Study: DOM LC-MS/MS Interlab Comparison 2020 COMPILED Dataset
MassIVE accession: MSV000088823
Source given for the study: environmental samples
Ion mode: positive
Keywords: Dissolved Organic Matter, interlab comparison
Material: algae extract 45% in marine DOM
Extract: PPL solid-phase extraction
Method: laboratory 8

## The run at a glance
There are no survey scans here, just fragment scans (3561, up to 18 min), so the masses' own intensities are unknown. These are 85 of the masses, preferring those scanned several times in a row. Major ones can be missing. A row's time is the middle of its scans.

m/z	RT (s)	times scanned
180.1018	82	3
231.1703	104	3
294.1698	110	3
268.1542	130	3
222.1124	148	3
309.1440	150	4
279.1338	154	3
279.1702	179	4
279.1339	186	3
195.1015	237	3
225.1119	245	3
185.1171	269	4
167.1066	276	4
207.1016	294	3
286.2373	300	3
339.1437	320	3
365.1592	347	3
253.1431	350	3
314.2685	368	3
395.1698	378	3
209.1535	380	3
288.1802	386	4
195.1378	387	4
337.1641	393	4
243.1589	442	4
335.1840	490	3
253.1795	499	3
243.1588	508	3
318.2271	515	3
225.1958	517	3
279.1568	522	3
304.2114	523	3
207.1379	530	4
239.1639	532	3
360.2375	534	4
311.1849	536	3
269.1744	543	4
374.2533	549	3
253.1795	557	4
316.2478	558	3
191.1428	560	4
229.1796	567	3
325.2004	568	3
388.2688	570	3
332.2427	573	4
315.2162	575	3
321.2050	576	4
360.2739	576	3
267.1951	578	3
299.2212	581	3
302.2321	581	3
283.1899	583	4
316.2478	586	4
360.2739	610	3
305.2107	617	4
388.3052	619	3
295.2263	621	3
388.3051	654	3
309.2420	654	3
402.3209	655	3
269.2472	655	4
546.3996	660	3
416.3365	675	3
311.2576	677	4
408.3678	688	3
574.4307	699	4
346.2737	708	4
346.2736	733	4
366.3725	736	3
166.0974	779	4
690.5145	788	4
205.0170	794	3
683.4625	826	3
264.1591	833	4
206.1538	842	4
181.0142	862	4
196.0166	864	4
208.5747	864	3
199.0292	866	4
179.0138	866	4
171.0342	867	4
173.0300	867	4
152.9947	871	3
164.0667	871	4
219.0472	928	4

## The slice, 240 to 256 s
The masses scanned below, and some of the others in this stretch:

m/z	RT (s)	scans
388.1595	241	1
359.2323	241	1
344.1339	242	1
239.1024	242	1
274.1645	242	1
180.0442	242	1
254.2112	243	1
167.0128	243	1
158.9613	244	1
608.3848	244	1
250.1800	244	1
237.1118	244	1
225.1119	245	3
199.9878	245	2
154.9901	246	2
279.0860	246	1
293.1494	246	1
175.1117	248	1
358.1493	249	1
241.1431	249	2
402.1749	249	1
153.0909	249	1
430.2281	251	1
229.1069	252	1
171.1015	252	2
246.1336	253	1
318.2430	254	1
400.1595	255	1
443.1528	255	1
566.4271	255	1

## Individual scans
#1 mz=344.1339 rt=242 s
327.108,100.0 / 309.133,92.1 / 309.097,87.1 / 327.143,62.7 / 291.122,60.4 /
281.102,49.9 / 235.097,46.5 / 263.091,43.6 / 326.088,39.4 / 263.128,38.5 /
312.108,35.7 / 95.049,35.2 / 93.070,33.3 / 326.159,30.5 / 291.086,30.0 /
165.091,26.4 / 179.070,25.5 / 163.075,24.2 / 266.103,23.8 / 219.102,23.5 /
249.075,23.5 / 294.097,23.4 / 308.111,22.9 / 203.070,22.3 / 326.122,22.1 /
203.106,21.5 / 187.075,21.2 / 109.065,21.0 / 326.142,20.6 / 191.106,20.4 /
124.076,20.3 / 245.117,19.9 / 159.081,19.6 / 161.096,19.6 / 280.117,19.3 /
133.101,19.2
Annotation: Ion formula probably C15H22NO8+.
Peak assignments: 93.070: C7H9+ | 95.049: C6H7O+ | 109.065: C7H9O+ | 133.101: C10H13+ | 159.081: C11H11O+ | 161.096: C11H13O+ | 163.075: C10H11O2+ | 165.091: C10H13O2+ | 179.070: C10H11O3+ | 187.075: C12H11O2+ | 191.106: C12H15O2+ | 203.070: C12H11O3+ | 203.106: C13H15O2+ | 219.102: C13H15O3+ | 235.097: C13H15O4+ | 249.075: C13H13O5+ | 263.091: C14H15O5+ | 266.103: C13H16NO5+ | 281.102: C14H17O6+ | 291.086: C15H15O6+ | 294.097: C14H16NO6+ | 309.097: C15H17O7+ | 312.108: C14H18NO7+ | 327.108: C15H19O8+

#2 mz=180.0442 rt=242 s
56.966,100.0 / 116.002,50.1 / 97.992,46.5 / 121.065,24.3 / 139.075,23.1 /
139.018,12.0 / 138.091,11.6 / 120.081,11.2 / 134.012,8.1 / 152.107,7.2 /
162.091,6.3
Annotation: Reads as calcium adduct ion (CaC6H10N3O+).

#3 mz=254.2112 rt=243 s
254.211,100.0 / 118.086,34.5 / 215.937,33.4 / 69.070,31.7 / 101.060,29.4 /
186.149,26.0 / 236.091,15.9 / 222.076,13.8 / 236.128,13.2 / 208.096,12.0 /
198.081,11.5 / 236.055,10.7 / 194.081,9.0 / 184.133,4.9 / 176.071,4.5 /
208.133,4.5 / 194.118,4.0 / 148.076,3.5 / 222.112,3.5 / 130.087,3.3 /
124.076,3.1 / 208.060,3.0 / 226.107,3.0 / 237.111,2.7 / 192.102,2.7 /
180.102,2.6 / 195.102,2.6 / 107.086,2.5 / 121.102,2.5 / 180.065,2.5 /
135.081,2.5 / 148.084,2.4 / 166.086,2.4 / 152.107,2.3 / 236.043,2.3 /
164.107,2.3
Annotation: Composition C15H28NO2+; not identified further.

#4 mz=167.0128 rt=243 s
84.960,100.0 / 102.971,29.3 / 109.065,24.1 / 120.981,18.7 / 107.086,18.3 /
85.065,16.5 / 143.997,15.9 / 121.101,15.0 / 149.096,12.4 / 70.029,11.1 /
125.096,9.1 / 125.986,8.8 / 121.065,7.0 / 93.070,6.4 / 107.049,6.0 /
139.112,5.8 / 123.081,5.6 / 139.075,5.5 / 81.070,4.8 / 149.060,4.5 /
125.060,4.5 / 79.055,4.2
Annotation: Reads as calcium adduct ion (CaC5H7N2O2+).

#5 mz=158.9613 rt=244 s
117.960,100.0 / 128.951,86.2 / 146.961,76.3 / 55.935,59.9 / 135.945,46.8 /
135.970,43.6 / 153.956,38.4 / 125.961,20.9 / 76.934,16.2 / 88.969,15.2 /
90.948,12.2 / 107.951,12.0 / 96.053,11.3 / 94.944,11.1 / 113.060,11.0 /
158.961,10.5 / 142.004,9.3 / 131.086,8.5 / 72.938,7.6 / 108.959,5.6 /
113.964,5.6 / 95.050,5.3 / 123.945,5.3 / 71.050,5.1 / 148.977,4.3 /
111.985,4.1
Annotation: Reads as salt cluster ion.

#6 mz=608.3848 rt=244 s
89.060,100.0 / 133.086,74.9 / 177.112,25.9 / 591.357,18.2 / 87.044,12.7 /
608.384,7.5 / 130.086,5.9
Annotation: Composition C26H58NO14+; not identified further.
Peak assignments: 87.044: C4H7O2+ | 89.060: C4H9O2+ | 133.086: C6H13O3+ | 177.112: C8H17O4+ | 608.384: precursor

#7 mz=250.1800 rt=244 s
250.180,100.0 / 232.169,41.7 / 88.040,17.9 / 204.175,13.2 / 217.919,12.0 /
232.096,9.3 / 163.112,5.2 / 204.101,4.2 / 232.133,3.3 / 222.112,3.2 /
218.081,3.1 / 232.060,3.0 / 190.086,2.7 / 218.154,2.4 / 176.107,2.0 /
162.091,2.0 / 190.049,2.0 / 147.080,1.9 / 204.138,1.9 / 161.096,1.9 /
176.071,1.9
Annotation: Ion C15H24NO2+, likely [M+H]+ of C15H23NO2; structure open.
Peak assignments: 88.040: C3H6NO2+ | 147.080: C10H11O+ | 161.096: C11H13O+ | 162.091: C10H12NO+ | 163.112: C11H15O+ | 176.107: C11H14NO+ | 204.138: C13H18NO+ | 204.175: C14H22N+ | 218.154: C14H20NO+ | 232.169: C15H22NO+ | 250.180: precursor

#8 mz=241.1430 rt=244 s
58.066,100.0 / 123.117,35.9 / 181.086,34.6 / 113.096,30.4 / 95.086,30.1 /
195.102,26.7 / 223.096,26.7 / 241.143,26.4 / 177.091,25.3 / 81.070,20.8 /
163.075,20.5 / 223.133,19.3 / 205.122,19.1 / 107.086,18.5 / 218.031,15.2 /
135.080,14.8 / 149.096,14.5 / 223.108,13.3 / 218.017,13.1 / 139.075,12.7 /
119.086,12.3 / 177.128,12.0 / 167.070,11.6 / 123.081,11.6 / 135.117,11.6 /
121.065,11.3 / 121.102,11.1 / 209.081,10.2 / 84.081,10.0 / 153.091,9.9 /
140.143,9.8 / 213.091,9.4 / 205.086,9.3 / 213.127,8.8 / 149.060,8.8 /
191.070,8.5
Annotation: Ion C13H21O4+, likely [M+H]+ of C13H20O4; structure open.
Peak assignments: 81.070: C6H9+ | 95.086: C7H11+ | 107.086: C8H11+ | 113.096: C7H13O+ | 119.086: C9H11+ | 121.065: C8H9O+ | 121.102: C9H13+ | 123.081: C8H11O+ | 123.117: C9H15+ | 135.080: C9H11O+ | 135.117: C10H15+ | 139.075: C8H11O2+ | 149.096: C10H13O+ | 153.091: C9H13O2+ | 163.075: C10H11O2+ | 167.070: C9H11O3+ | 177.091: C11H13O2+ | 177.128: C12H17O+ | 181.086: C10H13O3+ | 195.102: C11H15O3+ | 205.122: C13H17O2+ | 223.133: C13H19O3+ | 241.143: precursor

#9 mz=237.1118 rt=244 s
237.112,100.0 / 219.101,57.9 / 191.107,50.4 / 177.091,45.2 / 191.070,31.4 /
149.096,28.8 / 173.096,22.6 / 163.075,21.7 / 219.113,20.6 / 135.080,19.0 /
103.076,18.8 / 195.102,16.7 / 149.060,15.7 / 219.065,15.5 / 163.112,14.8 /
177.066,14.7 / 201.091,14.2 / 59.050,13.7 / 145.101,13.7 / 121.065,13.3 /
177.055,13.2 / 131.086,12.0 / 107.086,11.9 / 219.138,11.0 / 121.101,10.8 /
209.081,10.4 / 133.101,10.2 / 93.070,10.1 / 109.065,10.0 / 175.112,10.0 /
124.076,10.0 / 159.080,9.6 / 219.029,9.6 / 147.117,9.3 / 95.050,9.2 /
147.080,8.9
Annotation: Composition C13H17O4+; not identified further. A better scan would help confirm this.
Peak assignments: 59.050: C3H7O+ | 93.070: C7H9+ | 95.050: C6H7O+ | 103.076: C5H11O2+ | 107.086: C8H11+ | 109.065: C7H9O+ | 121.065: C8H9O+ | 121.101: C9H13+ | 131.086: C10H11+ | 133.101: C10H13+ | 135.080: C9H11O+ | 145.101: C11H13+ | 147.080: C10H11O+ | 147.117: C11H15+ | 149.060: C9H9O2+ | 149.096: C10H13O+ | 159.080: C11H11O+ | 163.075: C10H11O2+ | 163.112: C11H15O+ | 173.096: C12H13O+ | 175.112: C12H15O+ | 177.055: C10H9O3+ | 177.091: C11H13O2+ | 191.070: C11H11O3+ | 191.107: C12H15O2+ | 195.102: C11H15O3+ | 201.091: C13H13O2+ | 209.081: C11H13O4+ | 219.101: C13H15O3+ | 237.112: precursor

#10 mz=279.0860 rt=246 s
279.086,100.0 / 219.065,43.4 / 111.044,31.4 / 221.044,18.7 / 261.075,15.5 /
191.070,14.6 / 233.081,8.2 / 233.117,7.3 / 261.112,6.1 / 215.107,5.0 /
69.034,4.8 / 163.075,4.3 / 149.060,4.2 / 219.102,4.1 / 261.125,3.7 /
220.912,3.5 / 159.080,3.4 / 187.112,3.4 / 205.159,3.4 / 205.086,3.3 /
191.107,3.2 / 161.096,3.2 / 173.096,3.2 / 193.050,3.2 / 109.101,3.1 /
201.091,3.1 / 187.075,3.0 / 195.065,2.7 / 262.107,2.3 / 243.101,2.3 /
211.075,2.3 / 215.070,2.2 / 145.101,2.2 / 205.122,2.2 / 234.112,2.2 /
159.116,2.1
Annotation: Composition C14H15O6+; not identified further.
Peak assignments: 69.034: C4H5O+ | 111.044: C6H7O2+ | 145.101: C11H13+ | 149.060: C9H9O2+ | 159.080: C11H11O+ | 161.096: C11H13O+ | 163.075: C10H11O2+ | 173.096: C12H13O+ | 187.075: C12H11O2+ | 191.070: C11H11O3+ | 191.107: C12H15O2+ | 193.050: C10H9O4+ | 195.065: C10H11O4+ | 201.091: C13H13O2+ | 205.086: C12H13O3+ | 215.070: C13H11O3+ | 219.065: C12H11O4+ | 221.044: C11H9O5+ | 233.081: C13H13O4+ | 279.086: precursor

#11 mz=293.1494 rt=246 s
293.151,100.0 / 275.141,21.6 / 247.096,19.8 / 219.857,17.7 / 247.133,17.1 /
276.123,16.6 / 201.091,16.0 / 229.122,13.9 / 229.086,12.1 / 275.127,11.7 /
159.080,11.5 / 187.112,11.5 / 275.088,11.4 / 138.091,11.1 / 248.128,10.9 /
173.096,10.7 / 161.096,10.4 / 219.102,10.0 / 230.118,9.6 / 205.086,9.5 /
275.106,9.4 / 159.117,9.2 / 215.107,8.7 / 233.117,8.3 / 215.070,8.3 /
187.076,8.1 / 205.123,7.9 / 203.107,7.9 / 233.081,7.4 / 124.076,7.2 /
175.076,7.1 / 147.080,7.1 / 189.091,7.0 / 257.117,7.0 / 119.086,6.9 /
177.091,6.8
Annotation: Reads as calcium adduct ion (CaC9H25N4O4+).

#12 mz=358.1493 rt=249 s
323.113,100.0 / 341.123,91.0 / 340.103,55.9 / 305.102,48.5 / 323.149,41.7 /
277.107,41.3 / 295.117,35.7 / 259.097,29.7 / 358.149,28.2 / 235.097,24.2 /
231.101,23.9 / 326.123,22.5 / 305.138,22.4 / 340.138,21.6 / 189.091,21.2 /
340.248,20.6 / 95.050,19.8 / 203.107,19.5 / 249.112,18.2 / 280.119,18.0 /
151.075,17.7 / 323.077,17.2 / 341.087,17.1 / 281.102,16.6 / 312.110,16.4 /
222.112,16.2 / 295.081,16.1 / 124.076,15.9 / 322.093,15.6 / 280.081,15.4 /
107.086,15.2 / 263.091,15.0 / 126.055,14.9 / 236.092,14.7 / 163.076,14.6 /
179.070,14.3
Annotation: Composition C16H24NO8+; not identified further.
Peak assignments: 95.050: C6H7O+ | 107.086: C8H11+ | 151.075: C9H11O2+ | 163.076: C10H11O2+ | 179.070: C10H11O3+ | 189.091: C12H13O2+ | 203.107: C13H15O2+ | 222.112: C12H16NO3+ | 231.101: C14H15O3+ | 235.097: C13H15O4+ | 236.092: C12H14NO4+ | 249.112: C14H17O4+ | 259.097: C15H15O4+ | 263.091: C14H15O5+ | 277.107: C15H17O5+ | 280.119: C14H18NO5+ | 281.102: C14H17O6+ | 295.081: C14H15O7+ | 295.117: C15H19O6+ | 305.102: C16H17O6+ | 323.113: C16H19O7+ | 341.123: C16H21O8+ | 358.149: precursor

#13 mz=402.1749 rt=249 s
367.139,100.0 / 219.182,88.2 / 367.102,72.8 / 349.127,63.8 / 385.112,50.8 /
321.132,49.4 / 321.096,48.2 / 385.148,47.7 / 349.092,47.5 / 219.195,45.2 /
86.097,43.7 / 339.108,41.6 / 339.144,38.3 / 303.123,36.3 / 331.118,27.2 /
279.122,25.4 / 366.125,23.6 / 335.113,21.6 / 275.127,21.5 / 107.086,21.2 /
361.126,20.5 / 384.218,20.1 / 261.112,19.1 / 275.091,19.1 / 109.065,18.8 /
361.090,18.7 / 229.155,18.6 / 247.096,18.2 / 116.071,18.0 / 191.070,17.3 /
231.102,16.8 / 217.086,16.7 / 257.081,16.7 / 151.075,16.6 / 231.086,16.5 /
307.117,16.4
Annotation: Composition C18H28NO9+; not identified further. A better scan would help confirm this.
Peak assignments: 107.086: C8H11+ | 109.065: C7H9O+ | 151.075: C9H11O2+ | 191.070: C11H11O3+ | 217.086: C13H13O3+ | 231.086: C10H15O6+ | 257.081: C15H13O4+ | 261.112: C15H17O4+ | 275.091: C15H15O5+ | 275.127: C16H19O4+ | 279.122: C15H19O5+ | 303.123: C17H19O5+ | 307.117: C16H19O6+ | 321.096: C16H17O7+ | 331.118: C18H19O6+ | 335.113: C17H19O7+ | 339.108: C16H19O8+ | 339.144: C17H23O7+ | 367.139: C18H23O8+

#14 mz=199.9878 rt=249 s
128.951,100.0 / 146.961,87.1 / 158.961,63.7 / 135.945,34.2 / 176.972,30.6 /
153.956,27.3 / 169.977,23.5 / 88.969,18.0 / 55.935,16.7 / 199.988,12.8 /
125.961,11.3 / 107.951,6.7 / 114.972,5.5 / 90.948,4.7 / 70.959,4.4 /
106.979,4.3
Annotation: Reads as inorganic or metal-containing ion.

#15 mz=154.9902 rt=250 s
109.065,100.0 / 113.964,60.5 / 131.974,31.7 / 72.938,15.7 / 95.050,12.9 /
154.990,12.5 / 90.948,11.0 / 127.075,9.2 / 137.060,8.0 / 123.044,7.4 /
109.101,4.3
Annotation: Reads as iron adduct ion (FeC4H7N2O+).

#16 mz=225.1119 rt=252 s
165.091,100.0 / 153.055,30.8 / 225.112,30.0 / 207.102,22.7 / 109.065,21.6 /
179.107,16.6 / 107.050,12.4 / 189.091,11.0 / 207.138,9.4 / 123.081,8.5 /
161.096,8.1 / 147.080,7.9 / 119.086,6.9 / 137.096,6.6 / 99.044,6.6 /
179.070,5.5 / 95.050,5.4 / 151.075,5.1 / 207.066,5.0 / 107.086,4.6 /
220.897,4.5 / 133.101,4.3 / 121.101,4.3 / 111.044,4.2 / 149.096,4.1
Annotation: Composition C12H17O4+; not identified further.
Peak assignments: 95.050: C6H7O+ | 99.044: C5H7O2+ | 107.050: C7H7O+ | 107.086: C8H11+ | 109.065: C7H9O+ | 111.044: C6H7O2+ | 119.086: C9H11+ | 121.101: C9H13+ | 123.081: C8H11O+ | 133.101: C10H13+ | 137.096: C9H13O+ | 147.080: C10H11O+ | 149.096: C10H13O+ | 151.075: C9H11O2+ | 153.055: C8H9O3+ | 161.096: C11H13O+ | 165.091: C10H13O2+ | 179.070: C10H11O3+ | 179.107: C11H15O2+ | 189.091: C12H13O2+ | 207.102: C12H15O3+ | 225.112: precursor

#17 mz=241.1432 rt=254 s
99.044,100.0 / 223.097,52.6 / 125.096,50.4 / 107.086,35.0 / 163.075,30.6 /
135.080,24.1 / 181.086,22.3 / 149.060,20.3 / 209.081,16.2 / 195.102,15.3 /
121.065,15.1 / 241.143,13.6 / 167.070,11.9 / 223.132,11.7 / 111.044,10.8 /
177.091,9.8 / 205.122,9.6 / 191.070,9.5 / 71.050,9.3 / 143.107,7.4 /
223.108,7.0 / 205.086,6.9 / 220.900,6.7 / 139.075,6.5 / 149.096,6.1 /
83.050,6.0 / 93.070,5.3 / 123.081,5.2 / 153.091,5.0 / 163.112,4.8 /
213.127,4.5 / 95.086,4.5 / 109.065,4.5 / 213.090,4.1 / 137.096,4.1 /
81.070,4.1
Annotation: Ion C13H21O4+, likely [M+H]+ of C13H20O4; structure open.
Peak assignments: 71.050: C4H7O+ | 81.070: C6H9+ | 83.050: C5H7O+ | 93.070: C7H9+ | 95.086: C7H11+ | 99.044: C5H7O2+ | 107.086: C8H11+ | 109.065: C7H9O+ | 111.044: C6H7O2+ | 121.065: C8H9O+ | 123.081: C8H11O+ | 125.096: C8H13O+ | 135.080: C9H11O+ | 137.096: C9H13O+ | 139.075: C8H11O2+ | 143.107: C8H15O2+ | 149.096: C10H13O+ | 153.091: C9H13O2+ | 163.075: C10H11O2+ | 163.112: C11H15O+ | 167.070: C9H11O3+ | 177.091: C11H13O2+ | 181.086: C10H13O3+ | 195.102: C11H15O3+ | 205.122: C13H17O2+ | 223.132: C13H19O3+ | 241.143: precursor

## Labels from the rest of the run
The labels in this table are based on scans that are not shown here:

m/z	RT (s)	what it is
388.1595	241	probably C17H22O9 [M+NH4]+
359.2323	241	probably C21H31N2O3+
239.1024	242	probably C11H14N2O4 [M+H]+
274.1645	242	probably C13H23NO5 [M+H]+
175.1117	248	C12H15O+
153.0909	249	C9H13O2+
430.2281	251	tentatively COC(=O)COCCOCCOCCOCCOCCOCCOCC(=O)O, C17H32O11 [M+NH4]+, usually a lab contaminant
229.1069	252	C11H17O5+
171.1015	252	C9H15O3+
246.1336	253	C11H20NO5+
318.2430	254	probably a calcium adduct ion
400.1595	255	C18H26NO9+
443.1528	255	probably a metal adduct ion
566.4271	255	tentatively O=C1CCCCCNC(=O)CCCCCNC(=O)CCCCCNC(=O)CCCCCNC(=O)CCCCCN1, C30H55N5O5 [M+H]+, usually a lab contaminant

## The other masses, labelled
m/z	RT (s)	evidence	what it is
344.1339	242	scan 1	tentatively C15H22NO8+
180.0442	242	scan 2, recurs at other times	probably a calcium adduct ion (perhaps background, or a peak's tail)
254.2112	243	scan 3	probably C15H28NO2+
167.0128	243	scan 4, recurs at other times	probably a calcium adduct ion (perhaps background, or a peak's tail)
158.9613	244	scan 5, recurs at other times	probably a salt cluster ion (perhaps background, or a peak's tail)
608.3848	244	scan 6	C26H58NO14+
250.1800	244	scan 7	probably C15H23NO2 [M+H]+
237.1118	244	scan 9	probably C13H17O4+
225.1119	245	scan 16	C12H17O4+
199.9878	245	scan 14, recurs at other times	probably an inorganic or metal-containing ion (perhaps background, or a peak's tail)
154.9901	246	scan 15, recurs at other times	probably an iron adduct ion (perhaps background, or a peak's tail)
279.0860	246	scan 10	C14H15O6+
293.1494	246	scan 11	probably a calcium adduct ion
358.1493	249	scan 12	C16H24NO8+
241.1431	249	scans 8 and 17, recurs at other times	probably C13H20O4 [M+H]+ (perhaps background, or a peak's tail)
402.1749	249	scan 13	probably C18H28NO9+